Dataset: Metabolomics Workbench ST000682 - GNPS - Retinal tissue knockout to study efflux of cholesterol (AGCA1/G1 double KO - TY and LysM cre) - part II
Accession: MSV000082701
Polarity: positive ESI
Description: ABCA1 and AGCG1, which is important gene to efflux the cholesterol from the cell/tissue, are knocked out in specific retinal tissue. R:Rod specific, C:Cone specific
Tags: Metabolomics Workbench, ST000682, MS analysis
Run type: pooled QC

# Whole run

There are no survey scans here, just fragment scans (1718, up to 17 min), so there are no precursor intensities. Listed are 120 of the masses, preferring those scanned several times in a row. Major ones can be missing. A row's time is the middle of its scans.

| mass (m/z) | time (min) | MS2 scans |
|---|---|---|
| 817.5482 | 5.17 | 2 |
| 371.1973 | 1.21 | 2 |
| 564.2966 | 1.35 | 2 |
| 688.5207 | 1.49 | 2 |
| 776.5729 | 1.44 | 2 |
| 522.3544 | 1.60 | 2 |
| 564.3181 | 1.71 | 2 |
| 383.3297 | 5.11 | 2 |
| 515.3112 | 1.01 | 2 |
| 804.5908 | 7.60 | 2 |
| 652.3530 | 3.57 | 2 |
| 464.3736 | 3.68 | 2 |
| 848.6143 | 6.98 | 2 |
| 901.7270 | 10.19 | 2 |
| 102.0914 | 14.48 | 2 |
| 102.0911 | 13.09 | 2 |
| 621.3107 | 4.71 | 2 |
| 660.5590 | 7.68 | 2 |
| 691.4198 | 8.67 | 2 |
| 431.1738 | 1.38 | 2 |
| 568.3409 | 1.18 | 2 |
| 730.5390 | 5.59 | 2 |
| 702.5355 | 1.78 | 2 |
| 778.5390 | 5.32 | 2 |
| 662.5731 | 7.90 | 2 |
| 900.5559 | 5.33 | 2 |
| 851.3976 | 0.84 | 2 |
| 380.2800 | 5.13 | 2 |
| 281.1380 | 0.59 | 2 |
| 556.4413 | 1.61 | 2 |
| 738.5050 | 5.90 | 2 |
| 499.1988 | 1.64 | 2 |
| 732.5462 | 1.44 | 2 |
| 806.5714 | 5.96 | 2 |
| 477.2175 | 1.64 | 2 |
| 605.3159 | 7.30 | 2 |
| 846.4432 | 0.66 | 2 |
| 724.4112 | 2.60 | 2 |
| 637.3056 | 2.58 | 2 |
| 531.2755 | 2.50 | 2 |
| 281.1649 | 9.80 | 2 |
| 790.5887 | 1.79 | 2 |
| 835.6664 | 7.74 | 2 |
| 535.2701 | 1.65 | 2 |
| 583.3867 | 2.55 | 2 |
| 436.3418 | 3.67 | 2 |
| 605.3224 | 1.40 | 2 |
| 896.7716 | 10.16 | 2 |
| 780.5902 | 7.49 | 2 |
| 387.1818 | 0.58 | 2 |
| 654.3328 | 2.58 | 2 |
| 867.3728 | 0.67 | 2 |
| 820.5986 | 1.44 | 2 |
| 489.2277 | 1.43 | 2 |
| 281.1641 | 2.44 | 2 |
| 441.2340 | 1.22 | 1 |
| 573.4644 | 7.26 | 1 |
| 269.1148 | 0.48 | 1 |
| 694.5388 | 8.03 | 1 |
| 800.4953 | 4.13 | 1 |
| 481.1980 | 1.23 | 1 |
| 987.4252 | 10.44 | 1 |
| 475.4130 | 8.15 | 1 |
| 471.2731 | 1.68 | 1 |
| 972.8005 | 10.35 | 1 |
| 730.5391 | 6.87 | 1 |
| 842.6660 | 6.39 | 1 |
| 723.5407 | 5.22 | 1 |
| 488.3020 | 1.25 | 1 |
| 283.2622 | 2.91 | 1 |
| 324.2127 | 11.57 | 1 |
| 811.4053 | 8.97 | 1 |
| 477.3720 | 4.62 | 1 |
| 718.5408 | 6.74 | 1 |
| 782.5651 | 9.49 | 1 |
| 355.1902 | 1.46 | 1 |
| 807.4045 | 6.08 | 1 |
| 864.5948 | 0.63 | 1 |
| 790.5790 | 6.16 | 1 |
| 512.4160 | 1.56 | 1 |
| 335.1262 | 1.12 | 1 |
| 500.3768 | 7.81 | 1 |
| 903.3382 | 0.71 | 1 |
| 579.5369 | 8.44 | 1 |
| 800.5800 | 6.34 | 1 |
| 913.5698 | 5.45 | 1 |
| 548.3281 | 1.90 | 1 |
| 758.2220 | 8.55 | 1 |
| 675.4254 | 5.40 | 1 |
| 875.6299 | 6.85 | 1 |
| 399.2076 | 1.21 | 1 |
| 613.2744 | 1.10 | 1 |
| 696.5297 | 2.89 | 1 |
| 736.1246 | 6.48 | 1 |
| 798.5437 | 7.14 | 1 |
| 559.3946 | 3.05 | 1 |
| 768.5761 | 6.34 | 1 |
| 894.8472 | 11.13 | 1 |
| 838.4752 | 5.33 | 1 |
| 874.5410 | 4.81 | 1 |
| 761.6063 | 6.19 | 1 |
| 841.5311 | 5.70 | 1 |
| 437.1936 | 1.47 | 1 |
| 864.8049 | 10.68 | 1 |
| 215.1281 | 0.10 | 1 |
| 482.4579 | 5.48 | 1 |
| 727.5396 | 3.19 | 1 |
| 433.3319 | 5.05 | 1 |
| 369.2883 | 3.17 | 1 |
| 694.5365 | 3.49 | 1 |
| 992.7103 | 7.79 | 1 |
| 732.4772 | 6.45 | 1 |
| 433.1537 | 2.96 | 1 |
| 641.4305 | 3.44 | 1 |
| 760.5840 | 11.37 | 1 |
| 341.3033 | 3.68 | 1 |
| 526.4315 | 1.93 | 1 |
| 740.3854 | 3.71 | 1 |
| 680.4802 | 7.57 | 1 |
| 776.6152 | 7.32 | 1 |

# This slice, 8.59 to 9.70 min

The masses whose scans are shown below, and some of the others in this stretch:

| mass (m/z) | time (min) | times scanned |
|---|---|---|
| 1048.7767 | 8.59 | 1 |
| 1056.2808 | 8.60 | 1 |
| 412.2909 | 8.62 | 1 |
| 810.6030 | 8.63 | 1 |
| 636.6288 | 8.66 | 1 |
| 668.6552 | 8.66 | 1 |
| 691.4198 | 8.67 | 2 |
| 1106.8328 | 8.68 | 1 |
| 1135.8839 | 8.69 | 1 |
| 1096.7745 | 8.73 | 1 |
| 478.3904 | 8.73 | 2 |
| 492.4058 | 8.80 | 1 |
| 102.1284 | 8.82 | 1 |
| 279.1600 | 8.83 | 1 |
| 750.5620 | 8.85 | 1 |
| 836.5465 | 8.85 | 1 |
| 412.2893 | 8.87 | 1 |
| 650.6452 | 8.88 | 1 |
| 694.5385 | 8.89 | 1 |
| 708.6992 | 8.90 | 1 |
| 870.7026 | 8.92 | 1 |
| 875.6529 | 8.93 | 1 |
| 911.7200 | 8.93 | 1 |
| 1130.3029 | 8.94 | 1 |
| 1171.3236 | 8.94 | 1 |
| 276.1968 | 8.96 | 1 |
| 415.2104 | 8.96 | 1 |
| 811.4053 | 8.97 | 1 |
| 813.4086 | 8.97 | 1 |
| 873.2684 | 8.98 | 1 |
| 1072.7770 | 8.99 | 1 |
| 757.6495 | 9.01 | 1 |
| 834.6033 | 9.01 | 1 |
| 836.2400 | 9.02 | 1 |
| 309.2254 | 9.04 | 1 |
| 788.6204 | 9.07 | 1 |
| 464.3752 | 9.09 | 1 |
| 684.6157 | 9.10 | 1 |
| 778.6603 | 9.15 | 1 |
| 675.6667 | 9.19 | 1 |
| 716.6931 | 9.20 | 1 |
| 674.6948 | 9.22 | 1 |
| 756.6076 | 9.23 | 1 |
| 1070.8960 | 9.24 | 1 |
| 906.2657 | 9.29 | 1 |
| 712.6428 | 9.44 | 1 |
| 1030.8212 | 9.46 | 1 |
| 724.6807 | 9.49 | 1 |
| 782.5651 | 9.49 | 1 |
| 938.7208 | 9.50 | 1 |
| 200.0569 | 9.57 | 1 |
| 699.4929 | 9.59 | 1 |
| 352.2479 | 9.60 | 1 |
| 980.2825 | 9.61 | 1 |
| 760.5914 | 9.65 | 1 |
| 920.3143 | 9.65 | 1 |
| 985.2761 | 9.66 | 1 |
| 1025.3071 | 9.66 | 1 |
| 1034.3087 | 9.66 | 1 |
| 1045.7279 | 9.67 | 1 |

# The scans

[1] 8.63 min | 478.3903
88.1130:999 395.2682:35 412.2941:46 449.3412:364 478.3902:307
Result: Ion formula probably C29H52NO4+. Class: Steroids and steroid derivatives.
Fragment ions:
- 478.3902: precursor
- 88.1130: C5H14N+

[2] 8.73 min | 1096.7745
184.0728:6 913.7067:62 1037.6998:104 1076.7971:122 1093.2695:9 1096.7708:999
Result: Ion formula probably C66H108NNaO8P+. Class: Glycerophospholipids.
Fragment ions:
- 1096.7708: precursor
- 1037.6998: C63H99NaO8P+

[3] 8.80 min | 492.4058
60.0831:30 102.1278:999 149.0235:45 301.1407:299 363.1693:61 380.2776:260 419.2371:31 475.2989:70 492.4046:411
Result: Ion formula probably C30H54NO4+. The call may need more than this one scan.
Fragment ions:
- 492.4046: precursor
- 380.2776: C22H38NO4+
- 149.0235: C8H5O3+

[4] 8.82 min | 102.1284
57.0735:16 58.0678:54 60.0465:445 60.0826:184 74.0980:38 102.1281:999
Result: Ion formula probably C6H16N+.

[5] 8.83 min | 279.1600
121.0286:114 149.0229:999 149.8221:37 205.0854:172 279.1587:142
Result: Likely formula C16H22O4 ([M+H]+, ion C16H23O4+). Class: Benzene and substituted derivatives.
Candidates for C16H22O4 [M+H]+, with the chance of each:
- 49% Octyl hydrogen phthalate, CCCCCCCCOC(=O)c1ccccc1C(=O)O
- 11% Dibutyl phthalate, CCCCOC(=O)c1ccccc1C(=O)OCCCC
- 40% something else
Fragment ions:
- 279.1587: precursor
- 205.0854: C12H13O3+
- 149.0229: C8H5O3+
- 121.0286: C7H5O2+

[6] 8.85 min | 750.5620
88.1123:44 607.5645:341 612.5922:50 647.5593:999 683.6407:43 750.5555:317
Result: Tentative formulas, best first: C42H76N3O8+ 0.17.

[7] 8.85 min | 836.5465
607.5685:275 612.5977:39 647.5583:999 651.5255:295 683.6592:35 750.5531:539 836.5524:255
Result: Likely formula C46H78NO10P ([M+H]+, ion C46H79NO10P+). Class: Glycerophospholipids.
Fragment ions:
- 836.5524: precursor
- 647.5583: C41H75O5+

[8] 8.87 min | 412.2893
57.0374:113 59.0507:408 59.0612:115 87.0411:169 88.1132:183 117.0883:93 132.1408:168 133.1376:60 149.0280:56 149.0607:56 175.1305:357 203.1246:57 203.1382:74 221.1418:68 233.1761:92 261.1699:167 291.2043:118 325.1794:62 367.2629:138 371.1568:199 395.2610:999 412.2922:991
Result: Losses from the precursor: NH3 to 395.2610. By mass alone: 59.0612 C2H7N2+.

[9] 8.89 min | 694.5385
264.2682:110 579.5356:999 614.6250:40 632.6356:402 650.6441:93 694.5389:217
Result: Ion formula C37H77NO8P+; adduct and structure open.

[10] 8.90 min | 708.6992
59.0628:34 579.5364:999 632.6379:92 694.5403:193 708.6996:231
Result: Tentative formulas, best first: C49H90NO+ 0.35.

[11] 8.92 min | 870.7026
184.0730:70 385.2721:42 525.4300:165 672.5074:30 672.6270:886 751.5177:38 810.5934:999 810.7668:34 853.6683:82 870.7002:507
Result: Ion formula probably C50H96NO10+.

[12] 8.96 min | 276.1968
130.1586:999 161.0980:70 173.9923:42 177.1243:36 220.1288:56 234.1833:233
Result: Likely formula C17H25NO2 ([M+H]+, ion C17H26NO2+).
Fragment ions:
- 130.1586: C8H20N+

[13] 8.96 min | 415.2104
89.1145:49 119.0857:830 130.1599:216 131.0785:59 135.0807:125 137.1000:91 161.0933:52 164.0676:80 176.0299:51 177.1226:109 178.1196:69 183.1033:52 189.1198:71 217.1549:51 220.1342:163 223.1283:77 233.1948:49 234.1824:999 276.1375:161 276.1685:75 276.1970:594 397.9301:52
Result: Ion formula probably C22H32NaO6+.
Fragment ions:
- 217.1549: C13H22NaO+
- 161.0933: C9H14NaO+
- 135.0807: C9H11O+
- 119.0857: C9H11+

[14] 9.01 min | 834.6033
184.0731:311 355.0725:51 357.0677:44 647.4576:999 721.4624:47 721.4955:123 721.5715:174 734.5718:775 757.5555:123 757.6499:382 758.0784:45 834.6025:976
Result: Ion formula probably C48H85NO8P+.

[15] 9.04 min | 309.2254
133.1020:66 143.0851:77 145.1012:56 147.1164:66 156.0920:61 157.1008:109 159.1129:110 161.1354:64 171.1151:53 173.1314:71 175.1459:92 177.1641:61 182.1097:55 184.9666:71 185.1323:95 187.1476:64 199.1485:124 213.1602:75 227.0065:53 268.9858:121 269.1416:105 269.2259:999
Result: By mass alone: 147.1164 C11H15+, 133.1020 C10H13+.

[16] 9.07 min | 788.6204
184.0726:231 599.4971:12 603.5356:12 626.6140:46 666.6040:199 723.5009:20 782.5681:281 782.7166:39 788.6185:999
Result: Lipid: PC 36:1 (C44H86NO8P, [M+H]+).
Fragment ions:
- 788.6185: precursor
- 666.6040: C41H80NO5+
- 603.5356: C39H71O4+
- 184.0726: C5H15NO4P+

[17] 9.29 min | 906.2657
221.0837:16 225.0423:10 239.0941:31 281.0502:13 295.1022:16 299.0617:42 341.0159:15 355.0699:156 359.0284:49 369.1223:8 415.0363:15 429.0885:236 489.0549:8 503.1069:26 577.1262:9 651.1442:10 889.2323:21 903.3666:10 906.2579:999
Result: Likely siloxane background ion.

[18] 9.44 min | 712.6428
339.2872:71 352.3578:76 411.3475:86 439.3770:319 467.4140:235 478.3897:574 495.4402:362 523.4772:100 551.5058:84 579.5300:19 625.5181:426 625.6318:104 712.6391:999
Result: Level 3: TG 40:0 | C43H82O6 | [M+NH4]+.
Fragment ions:
- 712.6391: precursor
- 551.5058: C35H67O4+
- 495.4402: C31H59O4+
- 439.3770: C27H51O4+
- 411.3475: C25H47O4+
- 352.3578: C23H46NO+
- 339.2872: C21H39O3+

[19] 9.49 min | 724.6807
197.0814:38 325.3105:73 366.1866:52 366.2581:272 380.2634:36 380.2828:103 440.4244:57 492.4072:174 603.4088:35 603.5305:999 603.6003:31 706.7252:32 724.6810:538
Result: Ion formula probably C45H90NO5+. Much of the strong signal is not assigned to this ion.

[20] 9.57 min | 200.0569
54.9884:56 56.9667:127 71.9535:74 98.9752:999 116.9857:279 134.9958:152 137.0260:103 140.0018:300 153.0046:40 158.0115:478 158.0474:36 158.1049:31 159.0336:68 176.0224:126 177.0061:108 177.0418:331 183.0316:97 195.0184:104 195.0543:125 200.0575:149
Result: Likely calcium adduct ion: CaC5H15NO3Na+.

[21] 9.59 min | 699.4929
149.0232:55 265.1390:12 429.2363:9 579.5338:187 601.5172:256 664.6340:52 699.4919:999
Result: Likely formula C37H73O8P ([M+Na]+, ion C37H73NaO8P+). Class: Glycerophospholipids.
Fragment ions:
- 699.4919: precursor
- 601.5172: C37H70NaO4+
- 579.5338: C35H72NaO4+
- 149.0232: C8H5O3+

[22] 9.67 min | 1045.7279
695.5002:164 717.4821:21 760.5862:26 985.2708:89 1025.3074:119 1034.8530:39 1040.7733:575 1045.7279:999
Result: Ion formula probably C69H98NaO6+.

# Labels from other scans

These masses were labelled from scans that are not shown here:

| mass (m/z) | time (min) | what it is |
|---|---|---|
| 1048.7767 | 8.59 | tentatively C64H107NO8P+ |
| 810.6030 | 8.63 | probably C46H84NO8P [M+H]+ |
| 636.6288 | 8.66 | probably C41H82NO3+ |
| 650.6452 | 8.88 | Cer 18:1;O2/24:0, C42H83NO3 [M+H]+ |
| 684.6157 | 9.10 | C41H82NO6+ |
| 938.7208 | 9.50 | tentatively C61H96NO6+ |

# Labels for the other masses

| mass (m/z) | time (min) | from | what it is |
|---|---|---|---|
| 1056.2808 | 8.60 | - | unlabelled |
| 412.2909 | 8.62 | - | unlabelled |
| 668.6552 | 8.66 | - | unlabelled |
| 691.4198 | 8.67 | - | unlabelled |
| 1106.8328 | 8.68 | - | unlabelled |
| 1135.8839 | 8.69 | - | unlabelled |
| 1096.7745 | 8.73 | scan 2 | tentatively C66H108NNaO8P+ |
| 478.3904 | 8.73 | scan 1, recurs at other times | tentatively C29H52NO4+ (perhaps background, or a peak's tail) |
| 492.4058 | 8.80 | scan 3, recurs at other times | tentatively C30H54NO4+ (perhaps background, or a peak's tail) |
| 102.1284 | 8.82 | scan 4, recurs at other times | tentatively C6H16N+ (perhaps background, or a peak's tail) |
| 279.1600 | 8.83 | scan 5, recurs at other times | probably C16H22O4 [M+H]+ (perhaps background, or a peak's tail) |
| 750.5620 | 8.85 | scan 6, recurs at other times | unlabelled (perhaps background, or a peak's tail) |
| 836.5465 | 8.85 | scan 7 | probably C46H78NO10P [M+H]+ |
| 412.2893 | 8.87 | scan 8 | unlabelled |
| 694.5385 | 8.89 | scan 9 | probably C37H77NO8P+ |
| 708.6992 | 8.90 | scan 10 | unlabelled |
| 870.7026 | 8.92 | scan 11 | tentatively C50H96NO10+ |
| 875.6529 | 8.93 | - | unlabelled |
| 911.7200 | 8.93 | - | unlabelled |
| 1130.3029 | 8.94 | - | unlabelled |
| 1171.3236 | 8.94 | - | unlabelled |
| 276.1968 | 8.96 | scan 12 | probably C17H25NO2 [M+H]+ |
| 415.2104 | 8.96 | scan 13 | tentatively C22H32NaO6+ |
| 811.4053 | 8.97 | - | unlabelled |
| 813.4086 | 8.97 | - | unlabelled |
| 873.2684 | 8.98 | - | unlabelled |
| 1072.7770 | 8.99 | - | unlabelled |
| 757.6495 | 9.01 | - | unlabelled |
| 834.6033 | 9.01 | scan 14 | tentatively C48H85NO8P+ |
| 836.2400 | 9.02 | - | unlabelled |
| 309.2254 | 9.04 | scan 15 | unlabelled |
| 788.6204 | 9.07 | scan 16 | PC 36:1, C44H86NO8P [M+H]+ |
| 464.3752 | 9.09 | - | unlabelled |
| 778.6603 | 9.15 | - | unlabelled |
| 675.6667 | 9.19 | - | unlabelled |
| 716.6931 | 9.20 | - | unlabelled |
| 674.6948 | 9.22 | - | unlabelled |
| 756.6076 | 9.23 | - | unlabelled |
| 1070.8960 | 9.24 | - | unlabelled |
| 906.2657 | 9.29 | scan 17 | probably a siloxane background ion |
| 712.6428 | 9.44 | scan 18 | TG 40:0, C43H82O6 [M+NH4]+ |
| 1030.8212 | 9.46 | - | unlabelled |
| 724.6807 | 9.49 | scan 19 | tentatively C45H90NO5+ (the spectrum may be mixed) |
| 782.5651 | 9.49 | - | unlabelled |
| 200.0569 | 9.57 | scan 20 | probably a calcium adduct ion |
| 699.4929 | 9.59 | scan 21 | probably C37H73O8P [M+Na]+ |
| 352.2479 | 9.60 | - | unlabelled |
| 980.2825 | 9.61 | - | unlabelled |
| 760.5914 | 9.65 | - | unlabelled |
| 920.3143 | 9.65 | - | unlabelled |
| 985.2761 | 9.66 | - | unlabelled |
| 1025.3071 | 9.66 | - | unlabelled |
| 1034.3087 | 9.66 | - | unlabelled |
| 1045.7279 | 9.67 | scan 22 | tentatively C69H98NaO6+ |